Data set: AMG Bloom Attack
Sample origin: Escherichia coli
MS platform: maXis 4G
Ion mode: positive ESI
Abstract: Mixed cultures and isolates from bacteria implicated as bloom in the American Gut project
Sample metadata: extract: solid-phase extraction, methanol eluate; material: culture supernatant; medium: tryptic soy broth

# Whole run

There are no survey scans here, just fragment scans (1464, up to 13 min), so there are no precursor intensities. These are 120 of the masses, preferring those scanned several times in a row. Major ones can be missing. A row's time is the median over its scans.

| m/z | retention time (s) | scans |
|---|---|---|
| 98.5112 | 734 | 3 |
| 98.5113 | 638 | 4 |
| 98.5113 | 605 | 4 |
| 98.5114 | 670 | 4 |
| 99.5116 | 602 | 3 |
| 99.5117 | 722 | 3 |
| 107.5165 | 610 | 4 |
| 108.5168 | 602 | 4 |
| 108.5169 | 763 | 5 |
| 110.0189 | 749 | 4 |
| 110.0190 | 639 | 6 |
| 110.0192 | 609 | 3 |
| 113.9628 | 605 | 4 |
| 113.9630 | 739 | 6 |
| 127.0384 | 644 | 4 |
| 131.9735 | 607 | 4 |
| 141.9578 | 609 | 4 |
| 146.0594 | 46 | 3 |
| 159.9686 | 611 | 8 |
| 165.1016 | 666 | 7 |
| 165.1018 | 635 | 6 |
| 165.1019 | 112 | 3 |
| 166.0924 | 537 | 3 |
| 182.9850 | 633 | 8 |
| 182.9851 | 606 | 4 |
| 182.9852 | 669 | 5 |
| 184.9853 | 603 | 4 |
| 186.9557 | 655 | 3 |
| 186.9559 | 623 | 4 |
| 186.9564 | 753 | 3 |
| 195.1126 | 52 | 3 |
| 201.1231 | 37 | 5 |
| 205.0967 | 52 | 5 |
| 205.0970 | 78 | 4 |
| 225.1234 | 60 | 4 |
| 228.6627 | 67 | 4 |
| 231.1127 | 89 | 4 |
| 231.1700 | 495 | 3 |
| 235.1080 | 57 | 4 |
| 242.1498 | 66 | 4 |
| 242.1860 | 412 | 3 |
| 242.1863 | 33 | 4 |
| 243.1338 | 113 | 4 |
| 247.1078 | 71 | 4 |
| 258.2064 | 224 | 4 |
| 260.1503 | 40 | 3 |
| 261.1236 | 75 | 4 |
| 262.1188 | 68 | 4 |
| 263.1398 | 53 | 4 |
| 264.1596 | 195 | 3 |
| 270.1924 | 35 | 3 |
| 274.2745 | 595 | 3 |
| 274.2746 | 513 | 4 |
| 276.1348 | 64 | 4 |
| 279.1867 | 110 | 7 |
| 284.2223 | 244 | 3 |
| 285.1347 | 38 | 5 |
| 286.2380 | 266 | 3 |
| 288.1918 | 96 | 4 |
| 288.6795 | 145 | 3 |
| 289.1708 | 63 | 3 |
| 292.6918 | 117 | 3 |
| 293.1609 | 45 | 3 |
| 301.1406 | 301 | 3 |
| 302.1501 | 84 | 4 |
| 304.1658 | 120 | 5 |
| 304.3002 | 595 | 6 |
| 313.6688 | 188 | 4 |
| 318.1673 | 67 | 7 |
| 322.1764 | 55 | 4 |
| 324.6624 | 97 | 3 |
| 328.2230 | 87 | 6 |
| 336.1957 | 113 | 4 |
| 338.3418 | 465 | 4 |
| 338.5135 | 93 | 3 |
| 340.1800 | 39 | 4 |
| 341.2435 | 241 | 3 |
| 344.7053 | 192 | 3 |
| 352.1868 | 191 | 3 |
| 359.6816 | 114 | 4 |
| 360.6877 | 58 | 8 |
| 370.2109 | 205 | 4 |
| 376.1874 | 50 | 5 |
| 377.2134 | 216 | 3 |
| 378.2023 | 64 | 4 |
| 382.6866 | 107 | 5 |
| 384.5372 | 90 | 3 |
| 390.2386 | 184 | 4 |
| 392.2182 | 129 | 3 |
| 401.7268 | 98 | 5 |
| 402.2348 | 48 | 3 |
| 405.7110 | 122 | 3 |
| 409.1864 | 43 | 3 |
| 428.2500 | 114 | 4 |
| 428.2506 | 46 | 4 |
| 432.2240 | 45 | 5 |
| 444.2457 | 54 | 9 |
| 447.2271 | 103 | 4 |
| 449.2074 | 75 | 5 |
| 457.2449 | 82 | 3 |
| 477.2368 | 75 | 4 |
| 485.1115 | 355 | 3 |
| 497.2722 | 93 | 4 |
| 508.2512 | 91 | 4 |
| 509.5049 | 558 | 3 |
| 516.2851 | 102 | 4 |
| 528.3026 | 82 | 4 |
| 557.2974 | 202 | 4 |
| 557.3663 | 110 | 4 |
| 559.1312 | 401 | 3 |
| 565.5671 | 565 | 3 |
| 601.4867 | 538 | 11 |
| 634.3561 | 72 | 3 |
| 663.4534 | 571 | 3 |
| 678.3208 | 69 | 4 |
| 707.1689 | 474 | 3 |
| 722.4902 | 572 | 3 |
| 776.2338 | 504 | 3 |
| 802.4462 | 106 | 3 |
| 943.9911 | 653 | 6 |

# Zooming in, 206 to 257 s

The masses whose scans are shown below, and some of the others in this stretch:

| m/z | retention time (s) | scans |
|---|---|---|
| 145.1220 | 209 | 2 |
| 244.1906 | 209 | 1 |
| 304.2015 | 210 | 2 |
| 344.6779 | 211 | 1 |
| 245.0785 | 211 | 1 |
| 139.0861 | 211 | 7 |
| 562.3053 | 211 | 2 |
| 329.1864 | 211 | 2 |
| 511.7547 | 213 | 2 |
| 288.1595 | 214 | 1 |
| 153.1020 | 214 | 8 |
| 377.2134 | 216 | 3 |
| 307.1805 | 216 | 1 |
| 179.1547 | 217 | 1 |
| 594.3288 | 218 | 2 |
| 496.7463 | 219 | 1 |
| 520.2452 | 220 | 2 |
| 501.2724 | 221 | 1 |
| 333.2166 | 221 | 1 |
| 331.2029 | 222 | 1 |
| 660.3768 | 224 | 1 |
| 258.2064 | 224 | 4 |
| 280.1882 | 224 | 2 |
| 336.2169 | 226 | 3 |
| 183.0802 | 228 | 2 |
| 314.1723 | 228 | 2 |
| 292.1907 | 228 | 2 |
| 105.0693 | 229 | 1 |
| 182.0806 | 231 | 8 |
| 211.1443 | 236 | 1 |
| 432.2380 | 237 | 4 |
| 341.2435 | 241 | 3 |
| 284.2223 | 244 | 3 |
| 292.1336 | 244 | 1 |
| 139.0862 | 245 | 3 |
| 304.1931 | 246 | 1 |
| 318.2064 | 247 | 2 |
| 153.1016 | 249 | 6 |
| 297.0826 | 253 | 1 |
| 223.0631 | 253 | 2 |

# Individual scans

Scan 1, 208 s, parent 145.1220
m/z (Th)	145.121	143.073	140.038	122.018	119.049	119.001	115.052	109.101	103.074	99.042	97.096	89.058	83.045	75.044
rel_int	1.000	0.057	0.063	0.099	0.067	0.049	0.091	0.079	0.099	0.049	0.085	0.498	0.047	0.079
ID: C8H17O2+; most likely C8H16O2 as [M+H]+. No structure assigned. (p = 0.89).
Possible structures for C8H16O2 [M+H]+ (probability): octanoate, CCCCCCCC(=O)O, p=38%; Hexyl acetate, CCCCCCOC(C)=O, p=17%; Isobutyl butyrate, CCCC(=O)OCC(C)C, p=8%; something else, p=37%
Assigned peaks: 145.121: C8H17O2+ (precursor); 109.101: C8H13+; 103.074: C5H11O2+; 75.044: C3H7O2+

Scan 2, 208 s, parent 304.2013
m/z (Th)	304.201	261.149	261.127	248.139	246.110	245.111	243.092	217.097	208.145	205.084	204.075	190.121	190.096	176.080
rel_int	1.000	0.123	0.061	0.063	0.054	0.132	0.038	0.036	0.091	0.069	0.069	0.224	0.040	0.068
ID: C17H26N3O2+; most likely C17H25N3O2 as [M+H]+. No structure assigned. This scan alone may not settle the call. (p = 0.73).
Assigned peaks: 304.201: C17H26N3O2+ (precursor); 248.139: C13H18N3O2+; 217.097: C12H13N2O2+; 204.075: C10H10N3O2+; 190.121: C12H16NO+; 190.096: C10H12N3O+; 176.080: C9H10N3O+

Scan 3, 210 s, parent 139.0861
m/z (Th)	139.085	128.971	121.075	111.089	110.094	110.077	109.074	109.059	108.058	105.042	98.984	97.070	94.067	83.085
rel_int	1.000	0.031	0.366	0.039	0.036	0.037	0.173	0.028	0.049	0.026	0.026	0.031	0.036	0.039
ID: C7H11N2O+; most likely C7H10N2O as [M+H]+. No structure assigned. (p = 0.89).
Possible structures for C7H10N2O [M+H]+ (probability): (3,4-diaminophenyl)methanol, Nc1ccc(CO)cc1N, p=10%; (5-cyclopropyl-1H-imidazol-2-yl)methanol, OCc1ncc(C2CC2)[nH]1, p=5%; (5-ethenyl-1-methylimidazol-2-yl)methanol, C=Cc1cnc(CO)n1C, p=4%; something else, p=81%
Assigned peaks: 139.085: C7H11N2O+ (precursor); 121.075: C7H9N2+; 109.074: C6H9N2+; 83.085: C6H11+

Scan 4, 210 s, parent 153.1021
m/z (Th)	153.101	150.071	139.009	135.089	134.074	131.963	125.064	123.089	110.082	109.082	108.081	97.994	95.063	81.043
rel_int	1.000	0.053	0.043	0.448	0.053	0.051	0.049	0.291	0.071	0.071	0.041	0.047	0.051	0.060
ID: C8H13N2O+; most likely C8H12N2O as [M+H]+. No structure assigned. (p = 0.85).
Possible structures for C8H12N2O [M+H]+ (probability): 5-(oxan-4-yl)-1H-pyrazole, c1cc(C2CCOCC2)[nH]n1, p=12%; 5-(oxan-4-yl)-1H-imidazole, c1ncc(C2CCOCC2)[nH]1, p=10%; something else, p=78%
Assigned peaks: 153.101: C8H13N2O+ (precursor); 135.089: C8H11N2+; 123.089: C7H11N2+; 108.081: C7H10N+

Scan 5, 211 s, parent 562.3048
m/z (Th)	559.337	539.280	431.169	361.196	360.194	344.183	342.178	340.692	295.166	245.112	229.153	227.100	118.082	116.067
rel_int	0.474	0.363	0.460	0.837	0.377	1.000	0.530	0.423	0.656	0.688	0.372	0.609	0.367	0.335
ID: Not annotated.

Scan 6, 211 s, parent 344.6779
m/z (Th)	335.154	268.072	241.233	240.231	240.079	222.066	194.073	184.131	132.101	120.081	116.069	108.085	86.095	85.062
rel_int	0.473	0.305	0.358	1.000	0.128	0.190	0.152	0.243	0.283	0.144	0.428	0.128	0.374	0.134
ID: By mass alone: 116.069 C5H10NO2+, 86.095 C5H12N+. Often a marker: 86.095 (leucine or isoleucine immonium); isomers are possible.

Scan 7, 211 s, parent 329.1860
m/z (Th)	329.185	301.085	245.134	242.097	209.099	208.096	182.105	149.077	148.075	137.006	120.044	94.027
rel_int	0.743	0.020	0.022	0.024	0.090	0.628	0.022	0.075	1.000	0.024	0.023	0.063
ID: Ion formula probably C19H25N2O3+. (p = 0.67).
Assigned peaks: 329.185: C19H25N2O3+ (precursor); 208.096: C11H14NO3+; 148.075: C9H10NO+; 94.027: C5H4NO+

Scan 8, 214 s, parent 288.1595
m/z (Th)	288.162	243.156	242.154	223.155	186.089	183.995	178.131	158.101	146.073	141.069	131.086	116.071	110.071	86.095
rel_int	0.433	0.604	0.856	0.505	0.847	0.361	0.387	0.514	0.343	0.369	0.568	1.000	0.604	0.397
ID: C17H22NO3+; most likely C17H21NO3 as [M+H]+. No structure assigned.

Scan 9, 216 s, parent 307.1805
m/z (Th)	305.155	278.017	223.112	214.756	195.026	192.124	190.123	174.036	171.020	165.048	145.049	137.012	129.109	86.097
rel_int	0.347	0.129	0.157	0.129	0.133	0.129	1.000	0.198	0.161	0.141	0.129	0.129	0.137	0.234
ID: By mass alone: 86.097 C5H12N+. Often a marker: 86.097 (leucine or isoleucine immonium); isomers are possible.

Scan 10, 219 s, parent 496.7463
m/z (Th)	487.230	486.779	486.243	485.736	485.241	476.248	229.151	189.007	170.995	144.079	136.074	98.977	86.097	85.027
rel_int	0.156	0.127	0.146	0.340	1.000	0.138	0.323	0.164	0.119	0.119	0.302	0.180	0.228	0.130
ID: By mass alone: 86.097 C5H12N+. Often a marker: 86.097 (leucine or isoleucine immonium); isomers are possible.

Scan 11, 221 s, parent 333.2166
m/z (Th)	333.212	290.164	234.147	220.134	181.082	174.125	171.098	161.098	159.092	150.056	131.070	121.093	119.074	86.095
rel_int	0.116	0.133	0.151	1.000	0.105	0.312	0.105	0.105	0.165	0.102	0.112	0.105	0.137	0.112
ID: C19H29N2O3+; most likely C19H28N2O3 as [M+H]+. No structure assigned. This scan alone may not settle the call. (p = 0.76).
Assigned peaks: 234.147: C14H20NO2+; 220.134: C13H18NO2+; 159.092: C10H11N2+; 131.070: C6H11O3+; 86.095: C5H12N+

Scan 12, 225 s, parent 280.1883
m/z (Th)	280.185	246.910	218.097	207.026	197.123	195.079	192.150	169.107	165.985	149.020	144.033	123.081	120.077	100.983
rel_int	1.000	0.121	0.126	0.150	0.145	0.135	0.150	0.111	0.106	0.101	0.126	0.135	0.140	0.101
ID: Composition C14H27NNaO3+; not identified further. Another ion of the same compound would help confirm this.

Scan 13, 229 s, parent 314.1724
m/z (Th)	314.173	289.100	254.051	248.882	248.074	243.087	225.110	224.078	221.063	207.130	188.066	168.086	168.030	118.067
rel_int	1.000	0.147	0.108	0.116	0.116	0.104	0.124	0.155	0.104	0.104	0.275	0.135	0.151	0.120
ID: Composition C17H25NNaO3+; not identified further. Another ion of the same compound would help confirm this.

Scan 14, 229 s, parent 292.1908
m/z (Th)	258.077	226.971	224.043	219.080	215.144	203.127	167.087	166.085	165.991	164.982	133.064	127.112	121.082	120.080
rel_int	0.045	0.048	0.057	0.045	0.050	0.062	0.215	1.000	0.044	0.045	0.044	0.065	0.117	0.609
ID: C17H26NO3+; most likely C17H25NO3 as [M+H]+. No structure assigned. This scan alone may not settle the call. (p = 0.90).
Possible structures for C17H25NO3 [M+H]+ (probability): Phe-C8:0, CCCCCCCC(=O)NC(Cc1ccccc1)C(=O)O, p=26%; 2-[(3-ethyl-2-methylpentanoyl)amino]-3-phenylpropanoic acid, CCC(CC)C(C)C(=O)NC(Cc1ccccc1)C(=O)O, p=4%; 2-[(3-ethyl-4-methylpentanoyl)amino]-3-phenylpropanoic acid, CCC(CC(=O)NC(Cc1ccccc1)C(=O)O)C(C)C, p=4%; something else, p=66%
Assigned peaks: 166.085: C9H12NO2+; 133.064: C9H9O+; 127.112: C8H15O+; 120.080: C8H10N+

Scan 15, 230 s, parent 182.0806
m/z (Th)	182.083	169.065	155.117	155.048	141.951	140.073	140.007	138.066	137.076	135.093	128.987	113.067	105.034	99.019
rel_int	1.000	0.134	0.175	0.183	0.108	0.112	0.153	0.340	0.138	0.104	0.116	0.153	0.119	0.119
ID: No annotation.

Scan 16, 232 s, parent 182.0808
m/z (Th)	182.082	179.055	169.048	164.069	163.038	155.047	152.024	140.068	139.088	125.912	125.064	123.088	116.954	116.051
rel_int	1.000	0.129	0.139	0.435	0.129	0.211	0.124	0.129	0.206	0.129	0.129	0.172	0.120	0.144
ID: Ion formula probably C9H12NO3+. Much of the strong signal is not assigned to this ion.

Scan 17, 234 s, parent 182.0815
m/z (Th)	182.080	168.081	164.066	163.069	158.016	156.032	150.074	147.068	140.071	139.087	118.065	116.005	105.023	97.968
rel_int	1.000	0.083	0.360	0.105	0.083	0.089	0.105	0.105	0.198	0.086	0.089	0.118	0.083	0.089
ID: Ion formula probably C9H12NO3+.

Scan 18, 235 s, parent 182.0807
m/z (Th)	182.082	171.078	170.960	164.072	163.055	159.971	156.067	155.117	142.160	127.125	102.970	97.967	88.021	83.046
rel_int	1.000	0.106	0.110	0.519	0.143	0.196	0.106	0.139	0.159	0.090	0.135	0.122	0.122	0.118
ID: Ion formula probably C9H12NO3+. This scan alone may not settle the call.

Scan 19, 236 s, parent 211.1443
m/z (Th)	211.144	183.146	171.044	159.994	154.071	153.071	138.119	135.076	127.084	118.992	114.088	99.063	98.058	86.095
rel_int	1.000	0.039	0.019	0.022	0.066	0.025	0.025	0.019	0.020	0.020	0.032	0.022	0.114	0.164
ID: C11H19N2O2+; most likely C11H18N2O2 as [M+H]+. No structure assigned.

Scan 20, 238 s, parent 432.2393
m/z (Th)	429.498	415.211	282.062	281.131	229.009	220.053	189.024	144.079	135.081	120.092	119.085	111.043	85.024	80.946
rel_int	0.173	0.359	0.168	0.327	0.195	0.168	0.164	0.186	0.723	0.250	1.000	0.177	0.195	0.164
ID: Ion formula probably C24H34NO6+. (p = 0.81).
Assigned peaks: 415.211: C24H31O6+; 144.079: C10H10N+; 135.081: C9H11O+; 119.085: C9H11+; 111.043: C6H7O2+

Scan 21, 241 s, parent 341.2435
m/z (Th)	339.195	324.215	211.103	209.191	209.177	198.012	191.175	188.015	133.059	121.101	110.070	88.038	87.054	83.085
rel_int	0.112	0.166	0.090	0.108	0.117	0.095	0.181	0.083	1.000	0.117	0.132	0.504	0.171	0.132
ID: C18H33N2O4+; most likely C18H32N2O4 as [M+H]+. No structure assigned. (p = 0.86). Class: Carboxylic acids and derivatives.
Assigned peaks: 324.215: C18H30NO4+; 209.191: C14H25O+; 191.175: C9H23N2O2+; 133.059: C4H9N2O3+; 121.101: C9H13+; 88.038: C3H6NO2+; 87.054: C3H7N2O+; 83.085: C6H11+

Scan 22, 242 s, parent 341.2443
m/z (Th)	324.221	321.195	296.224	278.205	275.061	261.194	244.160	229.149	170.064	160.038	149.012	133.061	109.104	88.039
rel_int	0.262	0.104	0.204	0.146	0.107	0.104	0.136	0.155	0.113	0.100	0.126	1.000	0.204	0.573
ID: C18H33N2O4+; most likely C18H32N2O4 as [M+H]+. No structure assigned. (p = 0.80). Class: Carboxylic acids and derivatives.
Assigned peaks: 261.194: C16H25N2O+; 160.038: C9H6NO2+; 133.061: C4H9N2O3+; 88.039: C3H6NO2+

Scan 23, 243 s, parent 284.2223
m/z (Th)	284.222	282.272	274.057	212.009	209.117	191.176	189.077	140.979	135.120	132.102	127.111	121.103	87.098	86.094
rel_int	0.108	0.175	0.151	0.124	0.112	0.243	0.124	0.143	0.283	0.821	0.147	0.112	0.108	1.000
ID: C16H30NO3+; most likely C16H29NO3 as [M+H]+. No structure assigned. Much of the strong signal is not assigned to this ion.

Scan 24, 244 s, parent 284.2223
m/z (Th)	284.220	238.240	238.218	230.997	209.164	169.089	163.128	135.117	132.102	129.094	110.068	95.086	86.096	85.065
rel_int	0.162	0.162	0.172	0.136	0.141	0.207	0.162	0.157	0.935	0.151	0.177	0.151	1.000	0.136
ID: C16H30NO3+; most likely C16H29NO3 as [M+H]+. No structure assigned. (p = 0.84). Class: Carboxylic acids and derivatives.
Assigned peaks: 284.220: C16H30NO3+ (precursor); 238.218: C15H28NO+; 135.117: C10H15+; 132.102: C6H14NO2+; 95.086: C7H11+; 86.096: C5H12N+; 85.065: C5H9O+

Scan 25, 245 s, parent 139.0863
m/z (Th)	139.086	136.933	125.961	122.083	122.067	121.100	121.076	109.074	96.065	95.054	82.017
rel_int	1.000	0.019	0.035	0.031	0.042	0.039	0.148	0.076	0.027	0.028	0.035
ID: C7H11N2O+; most likely C7H10N2O as [M+H]+. No structure assigned. (p = 0.87).
Possible structures for C7H10N2O [M+H]+ (probability): (5-ethenyl-1-methylimidazol-2-yl)methanol, C=Cc1cnc(CO)n1C, p=20%; 1-hydroxy-N,3-dimethylpyridin-2-imine, CN=c1c(C)cccn1O, p=10%; 3-(2-methyl-1H-imidazol-5-yl)prop-2-en-1-ol, Cc1ncc(C=CCO)[nH]1, p=8%; 2-(5-methylpyrimidin-2-yl)ethanol, Cc1cnc(CCO)nc1, p=4%; something else, p=58%
Assigned peaks: 139.086: C7H11N2O+ (precursor); 121.076: C7H9N2+; 109.074: C6H9N2+

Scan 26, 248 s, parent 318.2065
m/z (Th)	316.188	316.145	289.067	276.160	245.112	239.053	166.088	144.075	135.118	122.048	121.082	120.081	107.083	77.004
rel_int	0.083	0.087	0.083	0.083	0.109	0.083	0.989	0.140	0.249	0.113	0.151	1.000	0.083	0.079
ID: Composition C19H28NO3+; not identified further. This scan alone may not settle the call. Much of the strong signal is not assigned to this ion.

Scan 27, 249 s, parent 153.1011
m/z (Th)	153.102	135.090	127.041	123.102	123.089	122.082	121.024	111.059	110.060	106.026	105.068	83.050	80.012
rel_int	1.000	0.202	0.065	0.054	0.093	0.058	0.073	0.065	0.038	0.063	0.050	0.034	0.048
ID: Composition C8H13N2O+; not identified further. This scan alone may not settle the call.

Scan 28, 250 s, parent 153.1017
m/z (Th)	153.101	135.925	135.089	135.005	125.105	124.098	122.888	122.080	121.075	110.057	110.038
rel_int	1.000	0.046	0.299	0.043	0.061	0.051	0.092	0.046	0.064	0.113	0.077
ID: Ion formula probably C8H13N2O+. (p = 0.60).
Possible structures for C8H12N2O [M+H]+ (probability): 5,6,7,8-tetrahydroimidazo[1,2-a]pyridin-8-ylmethanol, OCC1CCCn2ccnc21, p=20%; 3-(4,5-dihydro-3H-pyridin-2-ylidene)-1,2-oxazolidine, C1=NC(=C2CCON2)CCC1, p=6%; (2,5-dimethyl-6-methylidene-1H-pyrazin-3-yl)methanol, C=C1NC(C)=C(CO)N=C1C, p=6%; 2-[methyl(pyridin-2-yl)amino]ethanol, CN(CCO)c1ccccn1, p=4%; something else, p=64%
Assigned peaks: 153.101: C8H13N2O+ (precursor); 135.089: C8H11N2+; 125.105: C7H13N2+; 121.075: C7H9N2+

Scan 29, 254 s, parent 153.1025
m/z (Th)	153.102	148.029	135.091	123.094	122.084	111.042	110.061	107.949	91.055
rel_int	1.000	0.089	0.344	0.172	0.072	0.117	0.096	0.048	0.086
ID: C8H13N2O+; most likely C8H12N2O as [M+H]+. No structure assigned. This scan alone may not settle the call. (p = 0.89).
Assigned peaks: 153.102: C8H13N2O+ (precursor); 135.091: C8H11N2+; 110.061: C6H8NO+; 91.055: C7H7+

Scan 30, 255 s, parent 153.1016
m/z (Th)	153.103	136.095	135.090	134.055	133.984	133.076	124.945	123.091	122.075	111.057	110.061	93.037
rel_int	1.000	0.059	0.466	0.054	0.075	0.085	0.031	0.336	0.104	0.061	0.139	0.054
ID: C8H13N2O+; most likely C8H12N2O as [M+H]+. No structure assigned. This scan alone may not settle the call. (p = 0.90).
Assigned peaks: 153.103: C8H13N2O+ (precursor); 135.090: C8H11N2+; 123.091: C7H11N2+

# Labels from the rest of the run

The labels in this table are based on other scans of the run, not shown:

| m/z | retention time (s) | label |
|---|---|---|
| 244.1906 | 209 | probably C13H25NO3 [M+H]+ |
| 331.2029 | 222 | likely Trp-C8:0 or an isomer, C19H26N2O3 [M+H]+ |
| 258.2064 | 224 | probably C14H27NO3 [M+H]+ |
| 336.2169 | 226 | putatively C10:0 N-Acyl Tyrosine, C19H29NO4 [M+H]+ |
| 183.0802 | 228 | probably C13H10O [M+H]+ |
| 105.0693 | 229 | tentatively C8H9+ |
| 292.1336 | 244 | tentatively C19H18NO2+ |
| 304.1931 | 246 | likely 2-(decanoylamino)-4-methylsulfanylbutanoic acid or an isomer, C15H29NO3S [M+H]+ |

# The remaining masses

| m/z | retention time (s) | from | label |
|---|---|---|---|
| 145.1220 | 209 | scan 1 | probably C8H16O2 [M+H]+ |
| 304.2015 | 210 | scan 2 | probably C17H25N3O2 [M+H]+ |
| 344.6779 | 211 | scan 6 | unlabelled |
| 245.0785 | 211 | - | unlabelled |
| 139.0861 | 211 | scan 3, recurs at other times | probably C7H10N2O [M+H]+ (perhaps background, or a peak's tail) |
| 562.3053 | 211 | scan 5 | unlabelled |
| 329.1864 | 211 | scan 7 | tentatively C19H25N2O3+ |
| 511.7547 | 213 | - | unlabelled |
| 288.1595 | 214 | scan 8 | probably C17H21NO3 [M+H]+ |
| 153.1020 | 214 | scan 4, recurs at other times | probably C8H12N2O [M+H]+ (perhaps background, or a peak's tail) |
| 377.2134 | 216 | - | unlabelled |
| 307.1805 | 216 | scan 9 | unlabelled |
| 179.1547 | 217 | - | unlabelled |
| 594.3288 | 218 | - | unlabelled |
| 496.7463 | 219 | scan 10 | unlabelled |
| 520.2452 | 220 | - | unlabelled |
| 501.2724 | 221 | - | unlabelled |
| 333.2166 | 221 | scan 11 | probably C19H28N2O3 [M+H]+ |
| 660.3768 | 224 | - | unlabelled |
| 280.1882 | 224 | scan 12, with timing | probably [M+Na]+ of the molecule that gives 258.2064 (C14H27NO3) |
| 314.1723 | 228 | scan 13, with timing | probably [M+Na]+ of the molecule that gives 292.1907 (C17H25NO3) |
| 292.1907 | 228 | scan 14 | probably C17H25NO3 [M+H]+ |
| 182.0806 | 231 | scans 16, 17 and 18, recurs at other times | tentatively C9H12NO3+ (the spectrum may be mixed) (perhaps background, or a peak's tail) |
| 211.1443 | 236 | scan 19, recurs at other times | probably C11H18N2O2 [M+H]+ (perhaps background, or a peak's tail) |
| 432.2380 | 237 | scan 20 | tentatively C24H34NO6+ |
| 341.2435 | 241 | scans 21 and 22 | probably C18H32N2O4 [M+H]+ |
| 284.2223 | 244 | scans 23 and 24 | probably C16H29NO3 [M+H]+ (the spectrum may be mixed) |
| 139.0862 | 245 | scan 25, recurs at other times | probably C7H10N2O [M+H]+ (perhaps background, or a peak's tail) |
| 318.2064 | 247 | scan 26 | probably C19H28NO3+ (the spectrum may be mixed) |
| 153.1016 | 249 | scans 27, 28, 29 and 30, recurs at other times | probably C8H12N2O [M+H]+ (perhaps background, or a peak's tail) |
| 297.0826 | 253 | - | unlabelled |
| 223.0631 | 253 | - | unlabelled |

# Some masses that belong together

- At 224 s, 2 masses probably come from one molecule, C14H27NO3: 258.2064 [M+H]+ and 280.1882 [M+Na]+.
- At 228 s, 2 masses probably come from one molecule, C17H25NO3: 292.1907 [M+H]+ and 314.1723 [M+Na]+.